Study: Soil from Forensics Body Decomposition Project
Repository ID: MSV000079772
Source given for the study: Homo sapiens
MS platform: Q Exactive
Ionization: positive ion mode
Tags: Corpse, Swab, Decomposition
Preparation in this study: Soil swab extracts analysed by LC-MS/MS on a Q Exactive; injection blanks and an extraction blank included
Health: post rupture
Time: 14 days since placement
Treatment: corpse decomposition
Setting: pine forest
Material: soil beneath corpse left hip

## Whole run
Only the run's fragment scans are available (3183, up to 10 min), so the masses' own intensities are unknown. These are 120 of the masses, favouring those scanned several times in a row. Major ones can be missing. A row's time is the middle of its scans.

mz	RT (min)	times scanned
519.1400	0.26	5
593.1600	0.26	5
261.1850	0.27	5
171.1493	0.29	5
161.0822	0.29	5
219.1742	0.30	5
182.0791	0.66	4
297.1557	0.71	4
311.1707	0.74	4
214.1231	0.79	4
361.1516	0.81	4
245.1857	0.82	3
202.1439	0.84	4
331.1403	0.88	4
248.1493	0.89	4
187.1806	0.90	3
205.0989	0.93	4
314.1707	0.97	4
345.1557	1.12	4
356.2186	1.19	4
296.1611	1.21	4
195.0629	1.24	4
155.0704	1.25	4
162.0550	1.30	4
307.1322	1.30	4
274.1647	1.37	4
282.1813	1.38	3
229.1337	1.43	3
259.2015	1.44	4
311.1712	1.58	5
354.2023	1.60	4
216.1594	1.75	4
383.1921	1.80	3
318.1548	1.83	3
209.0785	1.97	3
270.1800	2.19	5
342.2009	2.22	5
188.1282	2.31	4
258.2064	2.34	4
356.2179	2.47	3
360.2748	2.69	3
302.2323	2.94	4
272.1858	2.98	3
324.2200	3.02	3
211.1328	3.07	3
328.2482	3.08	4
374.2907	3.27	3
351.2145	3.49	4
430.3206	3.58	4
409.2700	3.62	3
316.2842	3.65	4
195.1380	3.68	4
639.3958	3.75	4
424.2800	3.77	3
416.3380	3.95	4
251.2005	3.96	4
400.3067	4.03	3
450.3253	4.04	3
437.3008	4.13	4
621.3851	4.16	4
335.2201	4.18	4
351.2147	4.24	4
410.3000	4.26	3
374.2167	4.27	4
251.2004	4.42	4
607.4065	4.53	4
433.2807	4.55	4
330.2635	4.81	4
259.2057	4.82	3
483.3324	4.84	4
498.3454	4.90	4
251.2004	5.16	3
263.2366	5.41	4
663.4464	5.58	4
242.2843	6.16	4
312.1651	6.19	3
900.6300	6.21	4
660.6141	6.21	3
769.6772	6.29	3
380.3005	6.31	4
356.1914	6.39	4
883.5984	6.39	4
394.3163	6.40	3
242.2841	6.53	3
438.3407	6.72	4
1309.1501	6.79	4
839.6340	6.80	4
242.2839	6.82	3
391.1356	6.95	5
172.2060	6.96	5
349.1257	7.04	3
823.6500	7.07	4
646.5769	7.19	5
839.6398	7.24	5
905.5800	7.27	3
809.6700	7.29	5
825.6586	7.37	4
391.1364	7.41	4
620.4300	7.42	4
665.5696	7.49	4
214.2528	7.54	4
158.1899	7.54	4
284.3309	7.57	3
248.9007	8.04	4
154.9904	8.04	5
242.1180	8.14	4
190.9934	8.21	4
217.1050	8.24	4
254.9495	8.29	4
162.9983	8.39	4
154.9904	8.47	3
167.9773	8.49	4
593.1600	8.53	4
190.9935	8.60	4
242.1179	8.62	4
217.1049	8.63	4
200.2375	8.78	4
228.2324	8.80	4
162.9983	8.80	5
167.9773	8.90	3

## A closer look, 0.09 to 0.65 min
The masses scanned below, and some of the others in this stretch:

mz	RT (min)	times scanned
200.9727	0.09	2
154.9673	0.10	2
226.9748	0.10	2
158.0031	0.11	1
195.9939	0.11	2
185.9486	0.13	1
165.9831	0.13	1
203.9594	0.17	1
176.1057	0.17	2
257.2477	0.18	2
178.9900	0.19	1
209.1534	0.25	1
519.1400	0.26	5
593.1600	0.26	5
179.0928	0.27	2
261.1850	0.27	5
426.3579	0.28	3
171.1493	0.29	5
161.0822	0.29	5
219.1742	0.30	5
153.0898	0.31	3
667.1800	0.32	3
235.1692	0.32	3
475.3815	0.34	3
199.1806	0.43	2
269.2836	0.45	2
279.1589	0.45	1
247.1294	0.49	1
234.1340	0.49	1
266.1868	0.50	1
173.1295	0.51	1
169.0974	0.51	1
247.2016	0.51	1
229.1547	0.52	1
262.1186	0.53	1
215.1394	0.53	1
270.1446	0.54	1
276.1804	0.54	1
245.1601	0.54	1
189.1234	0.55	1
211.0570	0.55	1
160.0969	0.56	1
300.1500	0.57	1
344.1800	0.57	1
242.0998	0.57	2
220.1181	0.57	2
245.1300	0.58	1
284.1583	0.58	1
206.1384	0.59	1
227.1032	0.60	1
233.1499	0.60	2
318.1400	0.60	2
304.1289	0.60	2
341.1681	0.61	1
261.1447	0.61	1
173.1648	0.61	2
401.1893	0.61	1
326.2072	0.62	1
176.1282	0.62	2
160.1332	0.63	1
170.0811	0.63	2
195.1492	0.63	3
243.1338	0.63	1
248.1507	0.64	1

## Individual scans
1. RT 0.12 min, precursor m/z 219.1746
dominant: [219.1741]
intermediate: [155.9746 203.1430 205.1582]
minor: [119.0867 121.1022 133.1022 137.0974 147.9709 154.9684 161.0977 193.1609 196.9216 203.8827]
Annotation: Best ion formula, uncertain: C15H23O+. This scan alone may not settle the call.

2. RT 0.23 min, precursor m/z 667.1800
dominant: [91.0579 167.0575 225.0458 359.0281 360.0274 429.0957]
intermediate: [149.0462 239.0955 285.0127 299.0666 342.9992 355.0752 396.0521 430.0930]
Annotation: Likely siloxane background ion. Estimated probability 0.95.

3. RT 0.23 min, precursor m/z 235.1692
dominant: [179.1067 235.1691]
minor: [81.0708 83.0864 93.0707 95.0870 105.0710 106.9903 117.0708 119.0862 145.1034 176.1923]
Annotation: The ion is C15H23O2+. Estimated probability 0.99.
Peak assignments:
  81.0708 = C6H9+
  83.0864 = C6H11+
  93.0707 = C7H9+
  105.0710 = C8H9+
  117.0708 = C9H9+
  119.0862 = C9H11+
  179.1067 = C11H15O2+
  235.1691 = C15H23O2+ (precursor)

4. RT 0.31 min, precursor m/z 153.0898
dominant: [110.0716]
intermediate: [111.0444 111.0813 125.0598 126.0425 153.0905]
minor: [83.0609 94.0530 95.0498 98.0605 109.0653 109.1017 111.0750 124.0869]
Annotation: C9H13O2+; most likely C9H12O2 as [M+H]+. No structure assigned.

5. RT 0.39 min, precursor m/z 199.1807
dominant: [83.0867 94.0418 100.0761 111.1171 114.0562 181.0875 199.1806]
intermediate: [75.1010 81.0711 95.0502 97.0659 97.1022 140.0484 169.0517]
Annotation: Best ion formula, uncertain: C11H23N2O+. Estimated probability 0.64.
Peak assignments:
  94.0418 = C6H6O+•
  95.0502 = C6H7O+
  97.0659 = C6H9O+
  97.1022 = C7H13+
  100.0761 = C5H10NO+
  111.1171 = C8H15+
  199.1806 = C11H23N2O+ (precursor)

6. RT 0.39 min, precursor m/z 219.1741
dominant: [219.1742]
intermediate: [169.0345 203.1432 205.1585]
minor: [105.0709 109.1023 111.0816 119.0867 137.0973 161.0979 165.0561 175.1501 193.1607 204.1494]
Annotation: Best ion formula, uncertain: C15H23O+. Estimated probability 0.88.
Peak assignments:
  105.0709 = C8H9+
  109.1023 = C8H13+
  111.0816 = C7H11O+
  203.1432 = C14H19O+
  205.1585 = C14H21O+
  219.1742 = C15H23O+ (precursor)
Chance of each structure for C15H24O2 [M+H-H2O]+:
  3,5-Di-tert-butyl-4-hydroxybenzyl alcohol, CC(C)(C)c1cc(CO)cc(C(C)(C)C)c1O, p=0.49
  2,6-di-tert-butyl-4-methoxyphenol, COc1cc(C(C)(C)C)c(O)c(C(C)(C)C)c1, p=0.07
  2,5-Di-tert-butyl-4-methoxyphenol, COc1cc(C(C)(C)C)c(O)cc1C(C)(C)C, p=0.03
  not listed, p=0.41

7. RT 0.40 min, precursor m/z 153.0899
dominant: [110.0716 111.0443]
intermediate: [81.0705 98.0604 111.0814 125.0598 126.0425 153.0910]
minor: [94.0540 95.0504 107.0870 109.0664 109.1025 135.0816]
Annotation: C9H13O2+; most likely C9H12O2 as [M+H]+. No structure assigned.

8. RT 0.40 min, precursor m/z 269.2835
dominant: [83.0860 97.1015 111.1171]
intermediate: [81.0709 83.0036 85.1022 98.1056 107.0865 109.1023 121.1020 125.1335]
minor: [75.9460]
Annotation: Tentatively the lipid FOH 18:1 (C18H36O, [M+H]+). Estimated probability 0.51.
Peak assignments:
  81.0709 = C6H9+
  83.0860 = C6H11+
  85.1022 = C6H13+
  97.1015 = C7H13+
  109.1023 = C8H13+
  111.1171 = C8H15+
  125.1335 = C9H17+

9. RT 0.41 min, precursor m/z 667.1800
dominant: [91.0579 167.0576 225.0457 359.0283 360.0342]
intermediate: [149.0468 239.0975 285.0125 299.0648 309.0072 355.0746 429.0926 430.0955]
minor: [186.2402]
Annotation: Likely siloxane background ion. Estimated probability 0.95.

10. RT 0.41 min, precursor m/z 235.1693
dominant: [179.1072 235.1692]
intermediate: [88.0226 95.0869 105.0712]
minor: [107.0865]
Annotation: C15H23O2+; most likely C15H22O2 as [M+H]+. No structure assigned. Estimated probability 0.75.
Peak assignments:
  107.0865 = C8H11+
  179.1072 = C11H15O2+
  235.1692 = C15H23O2+ (precursor)

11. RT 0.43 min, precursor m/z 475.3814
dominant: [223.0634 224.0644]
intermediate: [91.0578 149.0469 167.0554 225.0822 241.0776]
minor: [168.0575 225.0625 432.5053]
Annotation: Likely siloxane background ion. Estimated probability 0.95.

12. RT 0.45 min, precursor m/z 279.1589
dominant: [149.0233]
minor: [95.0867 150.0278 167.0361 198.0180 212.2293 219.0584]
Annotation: Tentatively Dibutyl phthalate, CCCCOC(=O)c1ccccc1C(=O)OCCCC or a related isomer (C16H22O4, [M+H]+). Estimated probability 0.58. Likely class: Benzene and substituted derivatives. This scan alone may not settle the call.
Peak assignments:
  149.0233 = C8H5O3+

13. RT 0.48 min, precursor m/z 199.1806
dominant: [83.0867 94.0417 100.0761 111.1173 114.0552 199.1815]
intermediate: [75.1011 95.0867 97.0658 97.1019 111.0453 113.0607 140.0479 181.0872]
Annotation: Best ion formula, uncertain: C11H23N2O+. Estimated probability 0.64.
Peak assignments:
  94.0417 = C6H6O+•
  97.0658 = C6H9O+
  97.1019 = C7H13+
  100.0761 = C5H10NO+
  111.1173 = C8H15+
  199.1815 = C11H23N2O+ (precursor)

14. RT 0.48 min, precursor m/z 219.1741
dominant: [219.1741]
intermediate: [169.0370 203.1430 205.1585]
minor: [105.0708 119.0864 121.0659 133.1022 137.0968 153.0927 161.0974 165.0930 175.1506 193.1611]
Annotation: Best ion formula, uncertain: C15H23O+. Estimated probability 0.88.
Peak assignments:
  105.0708 = C8H9+
  119.0864 = C9H11+
  121.0659 = C8H9O+
  137.0968 = C9H13O+
  203.1430 = C14H19O+
  205.1585 = C14H21O+
  219.1741 = C15H23O+ (precursor)
Chance of each structure for C15H24O2 [M+H-H2O]+:
  3,5-Di-tert-butyl-4-hydroxybenzyl alcohol, CC(C)(C)c1cc(CO)cc(C(C)(C)C)c1O, p=0.49
  2,6-di-tert-butyl-4-methoxyphenol, COc1cc(C(C)(C)C)c(O)c(C(C)(C)C)c1, p=0.07
  2,5-Di-tert-butyl-4-methoxyphenol, COc1cc(C(C)(C)C)c(O)cc1C(C)(C)C, p=0.03
  not listed, p=0.41

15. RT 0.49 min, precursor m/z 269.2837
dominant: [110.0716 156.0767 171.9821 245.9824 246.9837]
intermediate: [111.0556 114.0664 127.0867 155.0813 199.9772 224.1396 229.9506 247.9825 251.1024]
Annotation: The ion is C18H37O+. This scan alone may not settle the call. Much of the strong signal is not assigned to this ion.

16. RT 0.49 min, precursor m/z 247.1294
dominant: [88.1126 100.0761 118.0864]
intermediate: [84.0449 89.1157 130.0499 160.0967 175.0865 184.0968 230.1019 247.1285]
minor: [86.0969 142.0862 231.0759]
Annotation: C10H19N2O5+; most likely C10H18N2O5 as [M+H]+. No structure assigned. Estimated probability 0.94. Likely class: Carboxylic acids and derivatives.
Peak assignments:
  84.0449 = C4H6NO+
  88.1126 = C5H14N+
  100.0761 = C5H10NO+
  118.0864 = C5H12NO2+
  130.0499 = C5H8NO3+
  160.0967 = C7H14NO3+
  175.0865 = C10H11N2O+
  184.0968 = C9H14NO3+
  230.1019 = C10H16NO5+
  247.1285 = C10H19N2O5+ (precursor)

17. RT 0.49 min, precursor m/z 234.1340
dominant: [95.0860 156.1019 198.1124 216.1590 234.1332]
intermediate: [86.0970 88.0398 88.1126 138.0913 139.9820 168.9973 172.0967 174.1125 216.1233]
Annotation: C10H20NO5+; most likely C10H19NO5 as [M+H]+. No structure assigned. Estimated probability 0.90.
Peak assignments:
  86.0970 = C5H12N+
  88.0398 = C3H6NO2+
  88.1126 = C5H14N+
  95.0860 = C7H11+
  138.0913 = C8H12NO+
  156.1019 = C8H14NO2+
  172.0967 = C8H14NO3+
  174.1125 = C8H16NO3+
  198.1124 = C10H16NO3+
  216.1233 = C10H18NO4+
  234.1332 = C10H20NO5+ (precursor)

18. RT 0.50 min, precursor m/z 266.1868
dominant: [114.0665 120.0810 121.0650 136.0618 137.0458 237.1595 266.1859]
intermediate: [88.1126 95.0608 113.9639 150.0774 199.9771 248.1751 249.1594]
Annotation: Tentative formulas, best first: C14H24N3O2+ 0.80. If right, neutral C14H23N3O2, [M+H]+. Assuming C14H24N3O2+: fragment formulas: 249.1594 C14H21N2O2+, 248.1751 C14H22N3O+, 237.1595 C13H21N2O2+, 121.0650 C8H9O+, 120.0810 C8H10N+, 114.0665 C4H8N3O+, 95.0608 C5H7N2+, 88.1126 C5H14N+.

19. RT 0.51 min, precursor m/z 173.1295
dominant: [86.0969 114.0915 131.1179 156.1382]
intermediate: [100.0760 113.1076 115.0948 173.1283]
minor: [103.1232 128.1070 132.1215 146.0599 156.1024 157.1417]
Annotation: Low-mass fragments fit 131.1179 C6H15N2O+, 114.0915 C6H12NO+, 113.1076 C6H13N2+, 100.0760 C5H10NO+, 86.0969 C5H12N+.

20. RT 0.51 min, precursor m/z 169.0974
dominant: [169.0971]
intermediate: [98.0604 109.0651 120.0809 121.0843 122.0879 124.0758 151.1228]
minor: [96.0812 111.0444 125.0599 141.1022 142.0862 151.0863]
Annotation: Best ion formula, uncertain: C8H13N2O2+. Estimated probability 0.67.
Peak assignments:
  96.0812 = C6H10N+
  98.0604 = C5H8NO+
  109.0651 = C7H9O+
  111.0444 = C6H7O2+
  124.0758 = C7H10NO+
  125.0599 = C7H9O2+
  141.1022 = C7H13N2O+
  142.0862 = C7H12NO2+
  151.0863 = C8H11N2O+
  169.0971 = C8H13N2O2+ (precursor)
Chance of each structure for C8H12N2O2 [M+H]+:
  Cyclo(-Ala-Pro), CC1N=C(O)C2CCCN2C1=O, p=0.33
  not listed, p=0.67

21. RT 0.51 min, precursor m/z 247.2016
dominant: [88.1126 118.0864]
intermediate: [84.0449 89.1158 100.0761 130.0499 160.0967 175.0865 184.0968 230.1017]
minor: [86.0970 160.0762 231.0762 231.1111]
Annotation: Low-mass fragments fit 118.0864 C5H12NO2+, 100.0761 C5H10NO+, 88.1126 C5H14N+. Tentative formulas, best first: C12H27N2O3+ 0.43.

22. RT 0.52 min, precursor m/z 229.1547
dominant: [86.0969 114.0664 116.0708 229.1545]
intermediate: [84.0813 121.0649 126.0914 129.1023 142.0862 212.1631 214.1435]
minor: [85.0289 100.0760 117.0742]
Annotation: C11H21N2O3+; most likely C11H20N2O3 as [M+H]+. No structure assigned. Estimated probability 0.97. Likely class: Carboxylic acids and derivatives.
Peak assignments:
  84.0813 = C5H10N+
  85.0289 = C4H5O2+
  86.0969 = C5H12N+
  100.0760 = C5H10NO+
  116.0708 = C5H10NO2+
  121.0649 = C8H9O+
  126.0914 = C7H12NO+
  129.1023 = C6H13N2O+
  142.0862 = C7H12NO2+
  229.1545 = C11H21N2O3+ (precursor)
Chance of each structure for C11H20N2O3 [M+H]+:
  Leucylproline, CC(C)CC(N)C(=O)N1CCCC1C(=O)O, p=0.07
  H-Ile-Pro-OH, CCC(C)C(N)C(=O)N1CCCC1C(=O)O, p=0.03
  not listed, p=0.90

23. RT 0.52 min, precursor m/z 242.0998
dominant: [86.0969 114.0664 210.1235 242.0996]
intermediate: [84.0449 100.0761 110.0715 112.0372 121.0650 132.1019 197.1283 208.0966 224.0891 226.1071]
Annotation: The ion is C9H17NNaO5+. This scan alone may not settle the call.

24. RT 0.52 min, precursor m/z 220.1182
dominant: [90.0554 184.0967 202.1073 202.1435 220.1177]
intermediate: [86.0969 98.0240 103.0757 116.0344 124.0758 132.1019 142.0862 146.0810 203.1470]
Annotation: [M+H]+ of C9H17NO5, probably pantothenic acid, CC(C)(CO)C(O)C(=O)NCCC(=O)O. Estimated probability 0.85.
Peak assignments:
  86.0969 = C5H12N+
  90.0554 = C3H8NO2+
  98.0240 = C4H4NO2+
  103.0757 = C5H11O2+ (piece *C(O)C(C)(C)CO)
  116.0344 = C4H6NO3+ (piece *C(=O)NCCC(=O)O)
  124.0758 = C7H10NO+
  132.1019 = C6H14NO2+
  142.0862 = C7H12NO2+
  146.0810 = C6H12NO3+ (piece *NC(=O)C(O)C(C)(C)CO)
  184.0967 = C9H14NO3+
  202.1073 = C9H16NO4+
  220.1177 = C9H18NO5+ (precursor)
Chance of each structure for C9H17NO5 [M+H]+:
  pantothenic acid, CC(C)(CO)C(O)C(=O)NCCC(=O)O, p=0.85
  not listed, p=0.15

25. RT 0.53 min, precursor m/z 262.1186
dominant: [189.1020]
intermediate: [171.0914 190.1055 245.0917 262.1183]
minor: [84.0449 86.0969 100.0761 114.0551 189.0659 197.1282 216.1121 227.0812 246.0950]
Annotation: C13H16N3O3+; most likely C13H15N3O3 as [M+H]+. No structure assigned. Estimated probability 0.90.
Peak assignments:
  171.0914 = C11H11N2+
  189.1020 = C11H13N2O+
  245.0917 = C13H13N2O3+
  262.1183 = C13H16N3O3+ (precursor)

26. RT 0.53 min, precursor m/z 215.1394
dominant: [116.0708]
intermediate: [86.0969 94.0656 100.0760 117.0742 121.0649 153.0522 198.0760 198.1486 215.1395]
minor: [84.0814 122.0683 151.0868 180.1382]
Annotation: C10H19N2O3+; most likely C10H18N2O3 as [M+H]+. No structure assigned. Estimated probability 0.80. Likely class: Carboxylic acids and derivatives.
Peak assignments:
  86.0969 = C5H12N+
  94.0656 = C6H8N+
  100.0760 = C5H10NO+
  116.0708 = C5H10NO2+
  121.0649 = C8H9O+
  215.1395 = C10H19N2O3+ (precursor)

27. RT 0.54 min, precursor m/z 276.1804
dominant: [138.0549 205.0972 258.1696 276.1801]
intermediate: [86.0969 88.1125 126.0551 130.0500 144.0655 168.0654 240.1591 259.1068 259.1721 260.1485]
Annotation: Best ion formula, uncertain: C13H26NO5+. Estimated probability 0.82.
Peak assignments:
  86.0969 = C5H12N+
  88.1125 = C5H14N+
  126.0551 = C6H8NO2+
  130.0500 = C5H8NO3+
  138.0549 = C7H8NO2+
  144.0655 = C6H10NO3+
  240.1591 = C13H22NO3+
  258.1696 = C13H24NO4+
  276.1801 = C13H26NO5+ (precursor)

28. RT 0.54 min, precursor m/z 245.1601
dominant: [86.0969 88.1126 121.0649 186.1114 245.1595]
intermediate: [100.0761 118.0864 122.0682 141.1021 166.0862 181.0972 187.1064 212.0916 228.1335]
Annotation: Level 4: C10H20N4O3 | [M+H]+.
Peak assignments:
  86.0969 = C5H12N+
  88.1126 = C5H14N+
  100.0761 = C5H10NO+
  118.0864 = C5H12NO2+
  121.0649 = C8H9O+
  141.1021 = C7H13N2O+
  166.0862 = C9H12NO2+
  181.0972 = C9H13N2O2+
  245.1595 = C10H21N4O3+ (precursor)

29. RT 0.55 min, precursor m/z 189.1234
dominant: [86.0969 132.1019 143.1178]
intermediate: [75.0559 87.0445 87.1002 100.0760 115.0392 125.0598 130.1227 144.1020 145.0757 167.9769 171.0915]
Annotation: C8H17N2O3+; most likely C8H16N2O3 as [M+H]+. No structure assigned. Estimated probability 0.93. Likely class: Carboxylic acids and derivatives.
Peak assignments:
  75.0559 = C2H7N2O+
  86.0969 = C5H12N+
  87.0445 = C4H7O2+
  100.0760 = C5H10NO+
  115.0392 = C5H7O3+
  125.0598 = C7H9O2+
  130.1227 = C7H16NO+
  132.1019 = C6H14NO2+
  143.1178 = C7H15N2O+
  144.1020 = C7H14NO2+
Chance of each structure for C8H16N2O3 [M+H]+:
  Gly-Ile, CCC(C)C(NC(=O)CN)C(=O)O, p=0.17
  Gly-Leu, CC(C)CC(NC(=O)CN)C(=O)O, p=0.09
  not listed, p=0.74

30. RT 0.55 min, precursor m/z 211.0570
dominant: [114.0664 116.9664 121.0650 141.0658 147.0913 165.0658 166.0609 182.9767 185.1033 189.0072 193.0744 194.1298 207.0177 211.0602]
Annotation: Low-mass fragments fit 141.0658 C6H9N2O2+.

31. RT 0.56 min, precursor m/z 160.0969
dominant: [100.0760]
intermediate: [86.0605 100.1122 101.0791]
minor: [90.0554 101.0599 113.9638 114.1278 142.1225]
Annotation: C7H14NO3+; most likely C7H13NO3 as [M+H]+. No structure assigned. Estimated probability 0.95.
Peak assignments:
  86.0605 = C4H8NO+
  100.0760 = C5H10NO+

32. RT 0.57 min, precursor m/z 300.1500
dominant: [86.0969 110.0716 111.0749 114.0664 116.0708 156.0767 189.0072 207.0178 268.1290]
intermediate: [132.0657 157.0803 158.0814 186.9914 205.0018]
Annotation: Low-mass fragments fit 156.0767 C6H10N3O2+, 114.0664 C4H8N3O+, 110.0716 C5H8N3+, 86.0969 C5H12N+.

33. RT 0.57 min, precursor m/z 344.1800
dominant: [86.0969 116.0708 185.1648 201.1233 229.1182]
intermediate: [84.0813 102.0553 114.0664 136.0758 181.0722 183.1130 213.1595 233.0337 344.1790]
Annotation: C15H26N3O6+; most likely C15H25N3O6 as [M+H]+. No structure assigned. Estimated probability 0.95.
Peak assignments:
  84.0813 = C5H10N+
  86.0969 = C5H12N+
  102.0553 = C4H8NO2+
  114.0664 = C4H8N3O+
  116.0708 = C5H10NO2+
  136.0758 = C8H10NO+
  183.1130 = C9H15N2O2+
  185.1648 = C10H21N2O+
  201.1233 = C9H17N2O3+
  213.1595 = C11H21N2O2+
  229.1182 = C10H17N2O4+
  344.1790 = C15H26N3O6+ (precursor)

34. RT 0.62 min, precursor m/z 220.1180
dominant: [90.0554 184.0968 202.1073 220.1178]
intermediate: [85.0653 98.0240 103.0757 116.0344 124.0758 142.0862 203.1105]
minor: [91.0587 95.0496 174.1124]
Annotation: Level 2: pantothenic acid | C9H17NO5 | [M+H]+ | CC(C)(CO)C(O)C(=O)NCCC(=O)O. (Organooxygen compounds).
Peak assignments:
  85.0653 = C5H9O+
  90.0554 = C3H8NO2+
  95.0496 = C6H7O+
  98.0240 = C4H4NO2+
  103.0757 = C5H11O2+ (piece *C(O)C(C)(C)CO)
  116.0344 = C4H6NO3+ (piece *C(=O)NCCC(=O)O)
  124.0758 = C7H10NO+
  142.0862 = C7H12NO2+
  174.1124 = C8H16NO3+
  184.0968 = C9H14NO3+
  202.1073 = C9H16NO4+
  220.1178 = C9H18NO5+ (precursor)

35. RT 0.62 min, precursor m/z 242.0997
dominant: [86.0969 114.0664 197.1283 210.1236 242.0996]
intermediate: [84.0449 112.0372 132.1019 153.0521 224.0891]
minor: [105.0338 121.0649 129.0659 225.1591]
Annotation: Comes out with scan 24, and the two masses fit one molecule, C9H17NO5, as [M+H]+ there and [M+Na]+ here. The ion is then C9H17NNaO5+.
Peak assignments:
  84.0449 = C4H6NO+
  86.0969 = C5H12N+
  105.0338 = C7H5O+
  112.0372 = C3H7NNaO2+
  121.0649 = C8H9O+
  132.1019 = C6H14NO2+
  153.0521 = C6H10NaO3+
  224.0891 = C9H15NNaO4+
  242.0996 = C9H17NNaO5+ (precursor)

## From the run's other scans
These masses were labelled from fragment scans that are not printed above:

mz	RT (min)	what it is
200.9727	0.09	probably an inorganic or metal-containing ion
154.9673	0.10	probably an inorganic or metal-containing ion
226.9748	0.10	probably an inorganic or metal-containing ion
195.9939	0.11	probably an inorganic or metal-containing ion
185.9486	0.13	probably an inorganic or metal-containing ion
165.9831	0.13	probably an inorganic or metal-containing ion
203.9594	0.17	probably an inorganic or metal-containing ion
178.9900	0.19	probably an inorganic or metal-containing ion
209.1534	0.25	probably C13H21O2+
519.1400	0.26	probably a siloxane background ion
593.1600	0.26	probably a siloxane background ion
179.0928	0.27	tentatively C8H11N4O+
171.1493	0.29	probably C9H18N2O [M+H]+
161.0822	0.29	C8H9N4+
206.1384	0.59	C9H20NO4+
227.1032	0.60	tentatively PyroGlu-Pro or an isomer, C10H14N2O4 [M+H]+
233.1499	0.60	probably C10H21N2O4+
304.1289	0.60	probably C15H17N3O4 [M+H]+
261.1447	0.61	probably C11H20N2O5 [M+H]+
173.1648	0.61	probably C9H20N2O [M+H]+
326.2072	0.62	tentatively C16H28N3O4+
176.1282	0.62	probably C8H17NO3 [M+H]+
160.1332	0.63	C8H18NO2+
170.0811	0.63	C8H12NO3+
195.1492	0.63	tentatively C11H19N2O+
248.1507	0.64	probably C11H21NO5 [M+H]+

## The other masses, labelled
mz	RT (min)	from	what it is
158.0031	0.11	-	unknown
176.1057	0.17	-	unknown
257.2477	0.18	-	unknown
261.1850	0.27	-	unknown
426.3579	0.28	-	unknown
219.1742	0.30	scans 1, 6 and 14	tentatively C15H23O+
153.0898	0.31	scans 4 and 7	probably C9H12O2 [M+H]+
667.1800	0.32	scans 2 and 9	probably a siloxane background ion
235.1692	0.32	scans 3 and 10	probably C15H22O2 [M+H]+
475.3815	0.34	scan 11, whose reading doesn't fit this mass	unknown
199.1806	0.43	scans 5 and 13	tentatively C11H23N2O+
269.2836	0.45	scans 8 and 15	tentatively FOH 18:1, C18H36O [M+H]+
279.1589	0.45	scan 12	tentatively Dibutyl phthalate or an isomer, C16H22O4 [M+H]+, usually a lab contaminant
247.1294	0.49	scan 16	probably C10H18N2O5 [M+H]+
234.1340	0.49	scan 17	probably C10H19NO5 [M+H]+
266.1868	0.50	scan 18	unknown
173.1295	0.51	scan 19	unknown
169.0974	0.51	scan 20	tentatively C8H13N2O2+
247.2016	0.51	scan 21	unknown
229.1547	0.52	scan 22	probably C11H20N2O3 [M+H]+
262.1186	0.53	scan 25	probably C13H15N3O3 [M+H]+
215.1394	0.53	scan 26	probably C10H18N2O3 [M+H]+
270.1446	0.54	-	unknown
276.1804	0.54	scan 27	tentatively C13H26NO5+
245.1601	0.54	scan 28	probably C10H20N4O3 [M+H]+
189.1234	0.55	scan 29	probably C8H16N2O3 [M+H]+
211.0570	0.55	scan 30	unknown
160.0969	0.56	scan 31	probably C7H13NO3 [M+H]+
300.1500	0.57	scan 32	unknown
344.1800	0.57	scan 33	probably C15H25N3O6 [M+H]+
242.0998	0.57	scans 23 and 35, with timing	probably [M+Na]+ of the molecule that gives 220.1181 (likely pantothenic acid)
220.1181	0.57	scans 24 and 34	likely pantothenic acid, C9H17NO5 [M+H]+
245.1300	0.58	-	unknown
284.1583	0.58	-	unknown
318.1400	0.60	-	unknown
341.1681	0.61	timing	probably [2M+Na]+ of the molecule that gives 160.0969 (C7H13NO3)
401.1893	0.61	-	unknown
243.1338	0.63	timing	probably [M+H-H2O]+ of the molecule that gives 261.1447 (C11H20N2O5)

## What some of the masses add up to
- At 0.56 min, 2 masses probably come from one molecule, C7H13NO3: 160.0969 [M+H]+ and 341.1681 [2M+Na]+.
- At 0.57 min, 2 masses probably come from one molecule, likely pantothenic acid (C9H17NO5): 220.1181 [M+H]+ and 242.0998 [M+Na]+.
- At 0.61 min, 2 masses probably come from one molecule, C11H20N2O5: 261.1447 [M+H]+ and 243.1338 [M+H-H2O]+.